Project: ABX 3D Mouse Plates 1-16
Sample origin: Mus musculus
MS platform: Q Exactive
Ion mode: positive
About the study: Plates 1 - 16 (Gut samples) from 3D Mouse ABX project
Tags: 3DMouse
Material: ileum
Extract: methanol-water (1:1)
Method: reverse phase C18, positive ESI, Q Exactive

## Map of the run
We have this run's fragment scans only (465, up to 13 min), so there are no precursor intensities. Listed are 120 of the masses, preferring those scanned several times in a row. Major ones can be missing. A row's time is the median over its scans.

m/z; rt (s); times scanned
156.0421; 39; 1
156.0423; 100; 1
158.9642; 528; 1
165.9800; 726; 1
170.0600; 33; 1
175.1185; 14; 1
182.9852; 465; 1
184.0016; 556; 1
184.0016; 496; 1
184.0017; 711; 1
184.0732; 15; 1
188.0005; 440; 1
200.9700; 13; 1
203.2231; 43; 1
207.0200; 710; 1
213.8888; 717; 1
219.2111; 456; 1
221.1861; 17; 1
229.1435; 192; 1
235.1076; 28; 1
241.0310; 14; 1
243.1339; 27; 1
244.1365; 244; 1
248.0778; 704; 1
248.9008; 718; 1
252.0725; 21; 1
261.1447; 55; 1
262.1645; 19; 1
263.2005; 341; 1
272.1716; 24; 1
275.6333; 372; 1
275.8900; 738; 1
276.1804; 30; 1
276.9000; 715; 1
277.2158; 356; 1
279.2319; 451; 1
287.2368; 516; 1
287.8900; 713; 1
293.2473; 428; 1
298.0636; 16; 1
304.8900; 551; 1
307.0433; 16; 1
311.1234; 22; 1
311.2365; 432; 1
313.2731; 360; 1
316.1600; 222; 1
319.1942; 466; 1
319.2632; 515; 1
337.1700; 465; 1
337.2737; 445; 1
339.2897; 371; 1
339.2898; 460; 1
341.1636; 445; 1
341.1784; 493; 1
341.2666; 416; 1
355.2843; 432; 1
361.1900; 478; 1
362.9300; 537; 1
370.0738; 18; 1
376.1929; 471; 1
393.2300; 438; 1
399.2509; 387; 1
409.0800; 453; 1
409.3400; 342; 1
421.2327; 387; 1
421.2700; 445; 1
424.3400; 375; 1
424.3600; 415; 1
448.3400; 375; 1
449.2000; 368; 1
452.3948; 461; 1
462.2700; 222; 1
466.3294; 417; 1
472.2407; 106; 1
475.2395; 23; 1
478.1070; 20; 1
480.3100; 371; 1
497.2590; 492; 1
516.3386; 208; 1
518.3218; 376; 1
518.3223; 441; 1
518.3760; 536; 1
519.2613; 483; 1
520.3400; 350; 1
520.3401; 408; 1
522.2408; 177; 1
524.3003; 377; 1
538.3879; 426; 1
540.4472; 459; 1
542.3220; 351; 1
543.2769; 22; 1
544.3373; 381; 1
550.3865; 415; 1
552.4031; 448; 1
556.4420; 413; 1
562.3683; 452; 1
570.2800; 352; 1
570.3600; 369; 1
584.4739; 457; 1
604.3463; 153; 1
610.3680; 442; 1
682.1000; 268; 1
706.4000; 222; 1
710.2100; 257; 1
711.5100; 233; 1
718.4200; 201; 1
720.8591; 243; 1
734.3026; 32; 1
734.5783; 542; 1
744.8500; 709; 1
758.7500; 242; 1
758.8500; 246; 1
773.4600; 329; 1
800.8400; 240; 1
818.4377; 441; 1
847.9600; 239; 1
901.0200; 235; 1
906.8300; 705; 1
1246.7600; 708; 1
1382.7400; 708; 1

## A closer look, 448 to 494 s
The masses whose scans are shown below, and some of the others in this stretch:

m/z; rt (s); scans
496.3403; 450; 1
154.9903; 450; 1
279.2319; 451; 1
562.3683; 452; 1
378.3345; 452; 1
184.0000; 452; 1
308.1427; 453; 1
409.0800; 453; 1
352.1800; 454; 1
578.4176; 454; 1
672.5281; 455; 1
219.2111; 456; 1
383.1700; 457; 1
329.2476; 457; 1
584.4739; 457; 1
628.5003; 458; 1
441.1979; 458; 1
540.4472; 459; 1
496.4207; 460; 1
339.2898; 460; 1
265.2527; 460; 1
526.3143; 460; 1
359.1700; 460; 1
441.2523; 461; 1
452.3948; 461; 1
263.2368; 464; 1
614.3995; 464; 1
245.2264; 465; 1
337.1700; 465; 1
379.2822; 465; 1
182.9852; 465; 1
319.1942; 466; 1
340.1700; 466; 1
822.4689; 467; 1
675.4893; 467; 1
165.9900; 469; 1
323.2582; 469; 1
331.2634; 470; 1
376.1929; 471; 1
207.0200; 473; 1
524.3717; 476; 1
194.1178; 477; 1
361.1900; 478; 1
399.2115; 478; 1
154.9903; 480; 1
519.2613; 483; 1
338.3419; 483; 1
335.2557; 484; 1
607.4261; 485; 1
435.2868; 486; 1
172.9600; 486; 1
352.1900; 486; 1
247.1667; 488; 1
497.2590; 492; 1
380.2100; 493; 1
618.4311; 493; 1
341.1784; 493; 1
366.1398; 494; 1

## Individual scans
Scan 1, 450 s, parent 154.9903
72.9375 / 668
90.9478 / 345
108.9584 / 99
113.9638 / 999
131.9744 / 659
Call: Reads as inorganic or metal-containing ion. Confidence 0.80.

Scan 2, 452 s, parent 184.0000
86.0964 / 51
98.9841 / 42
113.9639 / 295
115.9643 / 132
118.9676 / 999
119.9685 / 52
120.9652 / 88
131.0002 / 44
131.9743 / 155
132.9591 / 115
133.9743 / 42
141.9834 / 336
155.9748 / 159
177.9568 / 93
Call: Reads as inorganic or metal-containing ion. Confidence 0.80.

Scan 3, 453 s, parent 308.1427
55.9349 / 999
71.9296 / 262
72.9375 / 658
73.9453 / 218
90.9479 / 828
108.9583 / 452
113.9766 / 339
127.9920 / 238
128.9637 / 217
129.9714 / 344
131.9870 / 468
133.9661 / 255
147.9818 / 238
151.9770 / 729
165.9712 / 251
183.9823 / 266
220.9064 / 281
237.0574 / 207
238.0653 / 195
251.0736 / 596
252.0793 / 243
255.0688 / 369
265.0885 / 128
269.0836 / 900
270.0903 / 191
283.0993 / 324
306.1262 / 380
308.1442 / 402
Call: Likely iron adduct ion: FeC16H28O2+. Confidence 0.92.

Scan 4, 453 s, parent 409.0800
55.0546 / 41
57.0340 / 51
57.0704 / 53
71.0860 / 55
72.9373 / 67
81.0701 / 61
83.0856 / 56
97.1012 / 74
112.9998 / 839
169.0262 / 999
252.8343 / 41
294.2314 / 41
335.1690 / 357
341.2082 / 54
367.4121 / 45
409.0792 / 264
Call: Small ions: 97.1012 C7H13+, 83.0856 C6H11+, 81.0701 C6H9+, 71.0860 C5H11+, 57.0704 C4H9+, 57.0340 C3H5O+.

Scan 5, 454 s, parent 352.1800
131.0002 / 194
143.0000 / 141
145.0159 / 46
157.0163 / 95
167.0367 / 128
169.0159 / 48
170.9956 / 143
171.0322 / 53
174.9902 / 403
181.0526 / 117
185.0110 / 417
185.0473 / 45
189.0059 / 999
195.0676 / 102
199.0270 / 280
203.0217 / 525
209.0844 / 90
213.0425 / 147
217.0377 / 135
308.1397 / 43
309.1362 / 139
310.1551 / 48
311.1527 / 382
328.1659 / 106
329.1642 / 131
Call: Reads as metal adduct ion. Confidence 0.76.

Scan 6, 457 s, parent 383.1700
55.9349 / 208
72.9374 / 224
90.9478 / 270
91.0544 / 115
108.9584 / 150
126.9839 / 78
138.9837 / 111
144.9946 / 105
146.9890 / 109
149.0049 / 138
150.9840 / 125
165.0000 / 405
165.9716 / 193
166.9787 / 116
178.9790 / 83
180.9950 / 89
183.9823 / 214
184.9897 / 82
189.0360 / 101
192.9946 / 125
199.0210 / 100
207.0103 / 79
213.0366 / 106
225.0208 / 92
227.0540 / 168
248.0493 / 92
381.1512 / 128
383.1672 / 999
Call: Likely iron adduct ion: FeC13H33N3O6+. A better scan would help confirm this. Confidence 0.80.

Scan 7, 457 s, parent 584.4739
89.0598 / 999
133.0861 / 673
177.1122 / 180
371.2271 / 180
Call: [M+NH4]+ of C30H62O9; a weak lead is CCCCCCCCCCCCCCOCCOCCOCCOCCOCCOCCOCCOCCO or something close to it. Confidence 0.60. Likely class: Organooxygen compounds.
Fragment ions: 89.0598 C4H9O2+; 133.0861 C6H13O3+; 177.1122 C8H17O4+; 371.2271 C16H35O9+

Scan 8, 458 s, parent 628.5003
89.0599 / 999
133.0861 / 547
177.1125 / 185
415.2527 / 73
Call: [M+NH4]+ of C32H66O10; a weak lead is CCCCCCCCCCCCCCOCCOCCOCCOCCOCCOCCOCCOCCOCCO or something close to it. Confidence 0.66. Likely class: Organooxygen compounds.
Fragment ions: 89.0599 C4H9O2+; 133.0861 C6H13O3+; 177.1125 C8H17O4+

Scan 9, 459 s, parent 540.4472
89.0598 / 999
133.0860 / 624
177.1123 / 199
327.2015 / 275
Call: [M+NH4]+ of C28H58O8; a weak lead is CCCCCCCCCCCCCCOCCOCCOCCOCCOCCOCCOCCO or something close to it. Confidence 0.61. Likely class: Organooxygen compounds.
Fragment ions: 327.2015 C14H31O8+

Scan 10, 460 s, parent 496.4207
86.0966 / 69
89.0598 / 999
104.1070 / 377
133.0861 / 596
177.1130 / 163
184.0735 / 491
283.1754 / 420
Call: Small ions: 133.0861 C6H13O3+, 104.1070 C5H14NO+, 89.0598 C4H9O2+, 86.0966 C5H12N+.

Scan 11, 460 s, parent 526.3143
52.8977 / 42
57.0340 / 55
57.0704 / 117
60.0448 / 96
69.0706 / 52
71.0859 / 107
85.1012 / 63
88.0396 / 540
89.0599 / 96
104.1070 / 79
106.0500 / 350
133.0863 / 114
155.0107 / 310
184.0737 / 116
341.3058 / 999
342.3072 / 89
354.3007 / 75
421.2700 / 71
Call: A weak lead: LPS 18:0, C24H48NO9P, [M+H]+. Confidence 0.91.
Fragment ions: 57.0340 C3H5O+; 57.0704 C4H9+; 60.0448 C2H6NO+; 69.0706 C5H9+; 71.0859 C5H11+; 85.1012 C6H13+; 88.0396 C3H6NO2+; 89.0599 C4H9O2+; 104.1070 C5H14NO+; 106.0500 C3H8NO3+; 133.0863 C6H13O3+; 155.0107 C3H8O5P+; 184.0737 C5H15NO4P+; 341.3058 C21H41O3+; 354.3007 C21H40NO3+

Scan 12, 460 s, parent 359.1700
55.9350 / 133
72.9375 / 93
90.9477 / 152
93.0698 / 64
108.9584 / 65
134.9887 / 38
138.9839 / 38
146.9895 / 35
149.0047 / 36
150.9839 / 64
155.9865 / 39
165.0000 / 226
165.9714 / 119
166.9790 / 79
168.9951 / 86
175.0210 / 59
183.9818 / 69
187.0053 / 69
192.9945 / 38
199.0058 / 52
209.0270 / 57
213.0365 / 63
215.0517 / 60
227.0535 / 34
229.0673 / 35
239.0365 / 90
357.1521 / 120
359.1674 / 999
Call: Likely iron adduct ion: FeC17H35O2S+. Confidence 0.84.

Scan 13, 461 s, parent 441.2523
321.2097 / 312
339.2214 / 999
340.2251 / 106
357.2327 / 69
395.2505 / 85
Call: Ranked ion formulas (unconfirmed): C21H37N4O4S+, score 0.15.

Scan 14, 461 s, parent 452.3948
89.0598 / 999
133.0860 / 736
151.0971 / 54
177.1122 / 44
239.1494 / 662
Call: Likely CCCCCCCCCCCCCCOCCOCCOCCOCCOCCO or a close isomer (C24H50O6, [M+NH4]+). Confidence 0.74. Likely class: Organooxygen compounds.
Fragment ions: 151.0971 C6H15O4+; 239.1494 C10H23O6+

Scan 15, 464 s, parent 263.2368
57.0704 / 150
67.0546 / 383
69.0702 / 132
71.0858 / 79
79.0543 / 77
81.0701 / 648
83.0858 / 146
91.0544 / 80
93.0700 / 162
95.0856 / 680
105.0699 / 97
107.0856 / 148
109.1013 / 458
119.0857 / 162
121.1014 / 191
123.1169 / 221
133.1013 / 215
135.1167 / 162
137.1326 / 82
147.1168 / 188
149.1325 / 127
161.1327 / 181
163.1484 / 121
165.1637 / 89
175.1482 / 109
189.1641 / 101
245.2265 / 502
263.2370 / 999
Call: The ion is C18H31O+. Confidence 1.00. Likely class: Fatty Acyls.
Fragment ions: 57.0704 C4H9+; 67.0546 C5H7+; 69.0702 C5H9+; 71.0858 C5H11+; 79.0543 C6H7+; 81.0701 C6H9+; 83.0858 C6H11+; 91.0544 C7H7+; 93.0700 C7H9+; 95.0856 C7H11+; 105.0699 C8H9+; 107.0856 C8H11+; 109.1013 C8H13+; 119.0857 C9H11+; 121.1014 C9H13+; 123.1169 C9H15+; 133.1013 C10H13+; 135.1167 C10H15+; 137.1326 C10H17+; 147.1168 C11H15+; 149.1325 C11H17+; 161.1327 C12H17+; 163.1484 C12H19+; 165.1637 C12H21+ loss of C6H10O; 175.1482 C13H19+ loss of C5H12O; 189.1641 C14H21+ loss of C4H10O; 245.2265 C18H29+ loss of H2O; 263.2370 C18H31O+ (precursor)

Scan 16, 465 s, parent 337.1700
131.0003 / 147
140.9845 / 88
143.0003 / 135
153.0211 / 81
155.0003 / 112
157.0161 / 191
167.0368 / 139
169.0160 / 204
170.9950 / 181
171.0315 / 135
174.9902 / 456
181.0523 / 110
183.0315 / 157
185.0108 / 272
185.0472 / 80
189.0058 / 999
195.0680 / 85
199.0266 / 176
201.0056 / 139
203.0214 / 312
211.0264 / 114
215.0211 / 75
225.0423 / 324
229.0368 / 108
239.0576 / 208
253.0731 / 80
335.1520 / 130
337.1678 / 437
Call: Likely nickel adduct ion: NiC15H35O2S+. Confidence 0.66.

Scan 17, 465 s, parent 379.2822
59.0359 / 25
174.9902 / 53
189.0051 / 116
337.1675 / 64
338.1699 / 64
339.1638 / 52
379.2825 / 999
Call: The ion is C21H40NaO4+. Another ion of the same compound would help confirm this.

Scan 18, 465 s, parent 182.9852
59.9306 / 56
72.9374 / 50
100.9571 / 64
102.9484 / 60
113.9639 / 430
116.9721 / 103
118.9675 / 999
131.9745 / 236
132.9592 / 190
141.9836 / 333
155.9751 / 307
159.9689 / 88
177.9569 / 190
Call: Reads as inorganic or metal-containing ion. Confidence 0.80.

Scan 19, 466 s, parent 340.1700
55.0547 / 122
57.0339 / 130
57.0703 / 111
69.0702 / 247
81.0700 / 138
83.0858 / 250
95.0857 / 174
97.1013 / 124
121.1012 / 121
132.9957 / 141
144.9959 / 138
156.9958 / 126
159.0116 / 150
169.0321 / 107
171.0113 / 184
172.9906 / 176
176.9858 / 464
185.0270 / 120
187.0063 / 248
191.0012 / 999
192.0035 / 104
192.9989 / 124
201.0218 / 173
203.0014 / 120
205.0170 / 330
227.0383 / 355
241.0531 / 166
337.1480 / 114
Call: Small ions: 121.1012 C9H13+, 97.1013 C7H13+, 95.0857 C7H11+, 83.0858 C6H11+, 81.0700 C6H9+, 69.0702 C5H9+, 57.0703 C4H9+, 57.0339 C3H5O+, 55.0547 C4H7+.

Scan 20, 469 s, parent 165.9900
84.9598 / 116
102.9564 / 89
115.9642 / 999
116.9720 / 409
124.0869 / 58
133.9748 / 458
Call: Reads as inorganic or metal-containing ion. Confidence 0.80.

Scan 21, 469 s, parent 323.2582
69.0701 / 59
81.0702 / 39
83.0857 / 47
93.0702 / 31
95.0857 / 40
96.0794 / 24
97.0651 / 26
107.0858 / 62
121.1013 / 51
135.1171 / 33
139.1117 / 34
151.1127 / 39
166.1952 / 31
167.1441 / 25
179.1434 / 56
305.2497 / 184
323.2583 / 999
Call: Likely formula C20H34O3 ([M+H]+, ion C20H35O3+). Confidence 0.84. Likely class: Hydroxy acids and derivatives.
Structure candidates for C20H34O3 [M+H]+, most likely first: CCCc1oc(CCCCCCCCCCC(=O)O)c(C)c1C (0.19); CCCCCc1oc(CCCCCCCCC(=O)O)c(C)c1C (0.10); none of these (0.71)
Fragment ions: 69.0701 C5H9+; 81.0702 C6H9+; 83.0857 C6H11+; 93.0702 C7H9+; 95.0857 C7H11+; 97.0651 C6H9O+; 107.0858 C8H11+; 121.1013 C9H13+; 135.1171 C10H15+; 139.1117 C9H15O+; 151.1127 C10H15O+; 167.1441 C11H19O+; 179.1434 C12H19O+; 323.2583 C20H35O3+ (precursor)

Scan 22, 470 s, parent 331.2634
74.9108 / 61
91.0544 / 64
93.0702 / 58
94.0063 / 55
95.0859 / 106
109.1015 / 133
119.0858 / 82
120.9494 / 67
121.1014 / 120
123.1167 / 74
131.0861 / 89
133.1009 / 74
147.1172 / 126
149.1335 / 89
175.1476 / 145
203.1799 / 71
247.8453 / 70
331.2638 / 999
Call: A weak lead: FA 22:5, C22H34O2, [M+H]+. Confidence 0.51.
Fragment ions: 91.0544 C7H7+; 93.0702 C7H9+; 95.0859 C7H11+; 109.1015 C8H13+; 119.0858 C9H11+; 121.1014 C9H13+; 123.1167 C9H15+; 131.0861 C10H11+; 133.1009 C10H13+; 147.1172 C11H15+; 149.1335 C11H17+; 175.1476 C13H19+; 203.1799 C15H23+; 331.2638 C22H35O2+ (precursor)

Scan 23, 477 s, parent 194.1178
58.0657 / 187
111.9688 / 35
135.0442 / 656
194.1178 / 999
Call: [M]+ of C11H16NO2; best candidate, uncertain: (4-carboxyphenyl)methyl-trimethylazanium, C[N+](C)(C)Cc1ccc(C(=O)O)cc1. Confidence 0.58.
Structure candidates for C11H16NO2 [M]+, most likely first: (4-carboxyphenyl)methyl-trimethylazanium, C[N+](C)(C)Cc1ccc(C(=O)O)cc1 (0.58); (3-carboxyphenyl)methyl-trimethylazanium, C[N+](C)(C)Cc1cccc(C(=O)O)c1 (0.06); none of these (0.36)
Fragment ions: 58.0657 C3H8N+; 135.0442 C8H7O2+ loss of C3H9N; 194.1178 C11H16NO2+ (precursor)

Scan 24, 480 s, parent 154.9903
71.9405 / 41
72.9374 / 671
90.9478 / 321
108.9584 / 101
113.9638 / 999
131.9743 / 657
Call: Reads as inorganic or metal-containing ion. Confidence 0.80.

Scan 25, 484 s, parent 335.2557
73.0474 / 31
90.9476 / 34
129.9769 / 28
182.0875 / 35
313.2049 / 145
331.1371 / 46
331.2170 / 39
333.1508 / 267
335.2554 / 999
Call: The ion is C19H36NaO3+. Another ion of the same compound would help confirm this.

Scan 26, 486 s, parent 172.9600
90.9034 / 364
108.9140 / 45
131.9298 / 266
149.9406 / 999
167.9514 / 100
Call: Reads as inorganic or metal-containing ion. Confidence 0.80.

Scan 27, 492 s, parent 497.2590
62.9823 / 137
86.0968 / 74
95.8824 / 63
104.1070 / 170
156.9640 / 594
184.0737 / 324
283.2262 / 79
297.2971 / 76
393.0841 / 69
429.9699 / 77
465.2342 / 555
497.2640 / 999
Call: Losses from the precursor: CH4O to 465.2342. Small ions: 104.1070 C5H14NO+, 86.0968 C5H12N+.

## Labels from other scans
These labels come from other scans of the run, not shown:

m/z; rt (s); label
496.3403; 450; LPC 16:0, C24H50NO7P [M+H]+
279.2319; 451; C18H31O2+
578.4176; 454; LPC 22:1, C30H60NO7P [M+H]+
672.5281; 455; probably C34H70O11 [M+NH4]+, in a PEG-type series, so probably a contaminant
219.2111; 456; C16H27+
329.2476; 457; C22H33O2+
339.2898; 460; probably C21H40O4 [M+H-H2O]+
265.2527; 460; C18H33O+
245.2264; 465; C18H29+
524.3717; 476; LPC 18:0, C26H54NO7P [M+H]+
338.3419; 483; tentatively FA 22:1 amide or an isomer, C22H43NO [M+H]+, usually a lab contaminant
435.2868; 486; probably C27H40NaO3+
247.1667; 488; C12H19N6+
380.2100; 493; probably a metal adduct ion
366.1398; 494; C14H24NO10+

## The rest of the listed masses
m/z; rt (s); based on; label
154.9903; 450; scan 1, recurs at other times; probably an inorganic or metal-containing ion (perhaps background, or a peak's tail)
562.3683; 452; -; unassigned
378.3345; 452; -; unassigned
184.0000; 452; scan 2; probably an inorganic or metal-containing ion
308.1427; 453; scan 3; probably an iron adduct ion
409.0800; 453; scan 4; unassigned
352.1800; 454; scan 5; probably a metal adduct ion
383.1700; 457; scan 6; probably an iron adduct ion
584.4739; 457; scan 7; tentatively CCCCCCCCCCCCCCOCCOCCOCCOCCOCCOCCOCCOCCO or an isomer, C30H62O9 [M+NH4]+, usually a lab contaminant
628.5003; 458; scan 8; tentatively CCCCCCCCCCCCCCOCCOCCOCCOCCOCCOCCOCCOCCOCCO or an isomer, C32H66O10 [M+NH4]+, usually a lab contaminant
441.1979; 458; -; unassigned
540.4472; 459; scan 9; tentatively CCCCCCCCCCCCCCOCCOCCOCCOCCOCCOCCOCCO or an isomer, C28H58O8 [M+NH4]+, usually a lab contaminant
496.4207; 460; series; likely an ethoxylated polymer, one of a series with steps of C2H4O
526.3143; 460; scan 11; tentatively LPS 18:0, C24H48NO9P [M+H]+
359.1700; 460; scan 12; probably an iron adduct ion
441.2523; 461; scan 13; unassigned
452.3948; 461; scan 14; likely CCCCCCCCCCCCCCOCCOCCOCCOCCOCCO or an isomer, C24H50O6 [M+NH4]+, usually a lab contaminant
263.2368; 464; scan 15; C18H31O+
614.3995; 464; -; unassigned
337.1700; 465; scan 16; probably a nickel adduct ion
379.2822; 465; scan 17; probably C21H40NaO4+
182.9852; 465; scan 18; probably an inorganic or metal-containing ion
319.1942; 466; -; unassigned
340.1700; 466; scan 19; unassigned
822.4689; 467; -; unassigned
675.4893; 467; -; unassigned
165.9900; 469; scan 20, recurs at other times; probably an inorganic or metal-containing ion (perhaps background, or a peak's tail)
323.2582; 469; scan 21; probably C20H34O3 [M+H]+
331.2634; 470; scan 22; tentatively FA 22:5, C22H34O2 [M+H]+
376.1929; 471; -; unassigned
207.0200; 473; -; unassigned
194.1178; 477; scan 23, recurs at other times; tentatively (4-carboxyphenyl)methyl-trimethylazanium, C11H16NO2 [M]+, usually a lab contaminant (perhaps background, or a peak's tail)
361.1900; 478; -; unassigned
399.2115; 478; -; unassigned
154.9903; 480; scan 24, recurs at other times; probably an inorganic or metal-containing ion (perhaps background, or a peak's tail)
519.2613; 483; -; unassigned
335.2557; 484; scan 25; probably C19H36NaO3+
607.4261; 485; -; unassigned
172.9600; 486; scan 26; probably an inorganic or metal-containing ion
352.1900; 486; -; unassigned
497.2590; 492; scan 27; unassigned
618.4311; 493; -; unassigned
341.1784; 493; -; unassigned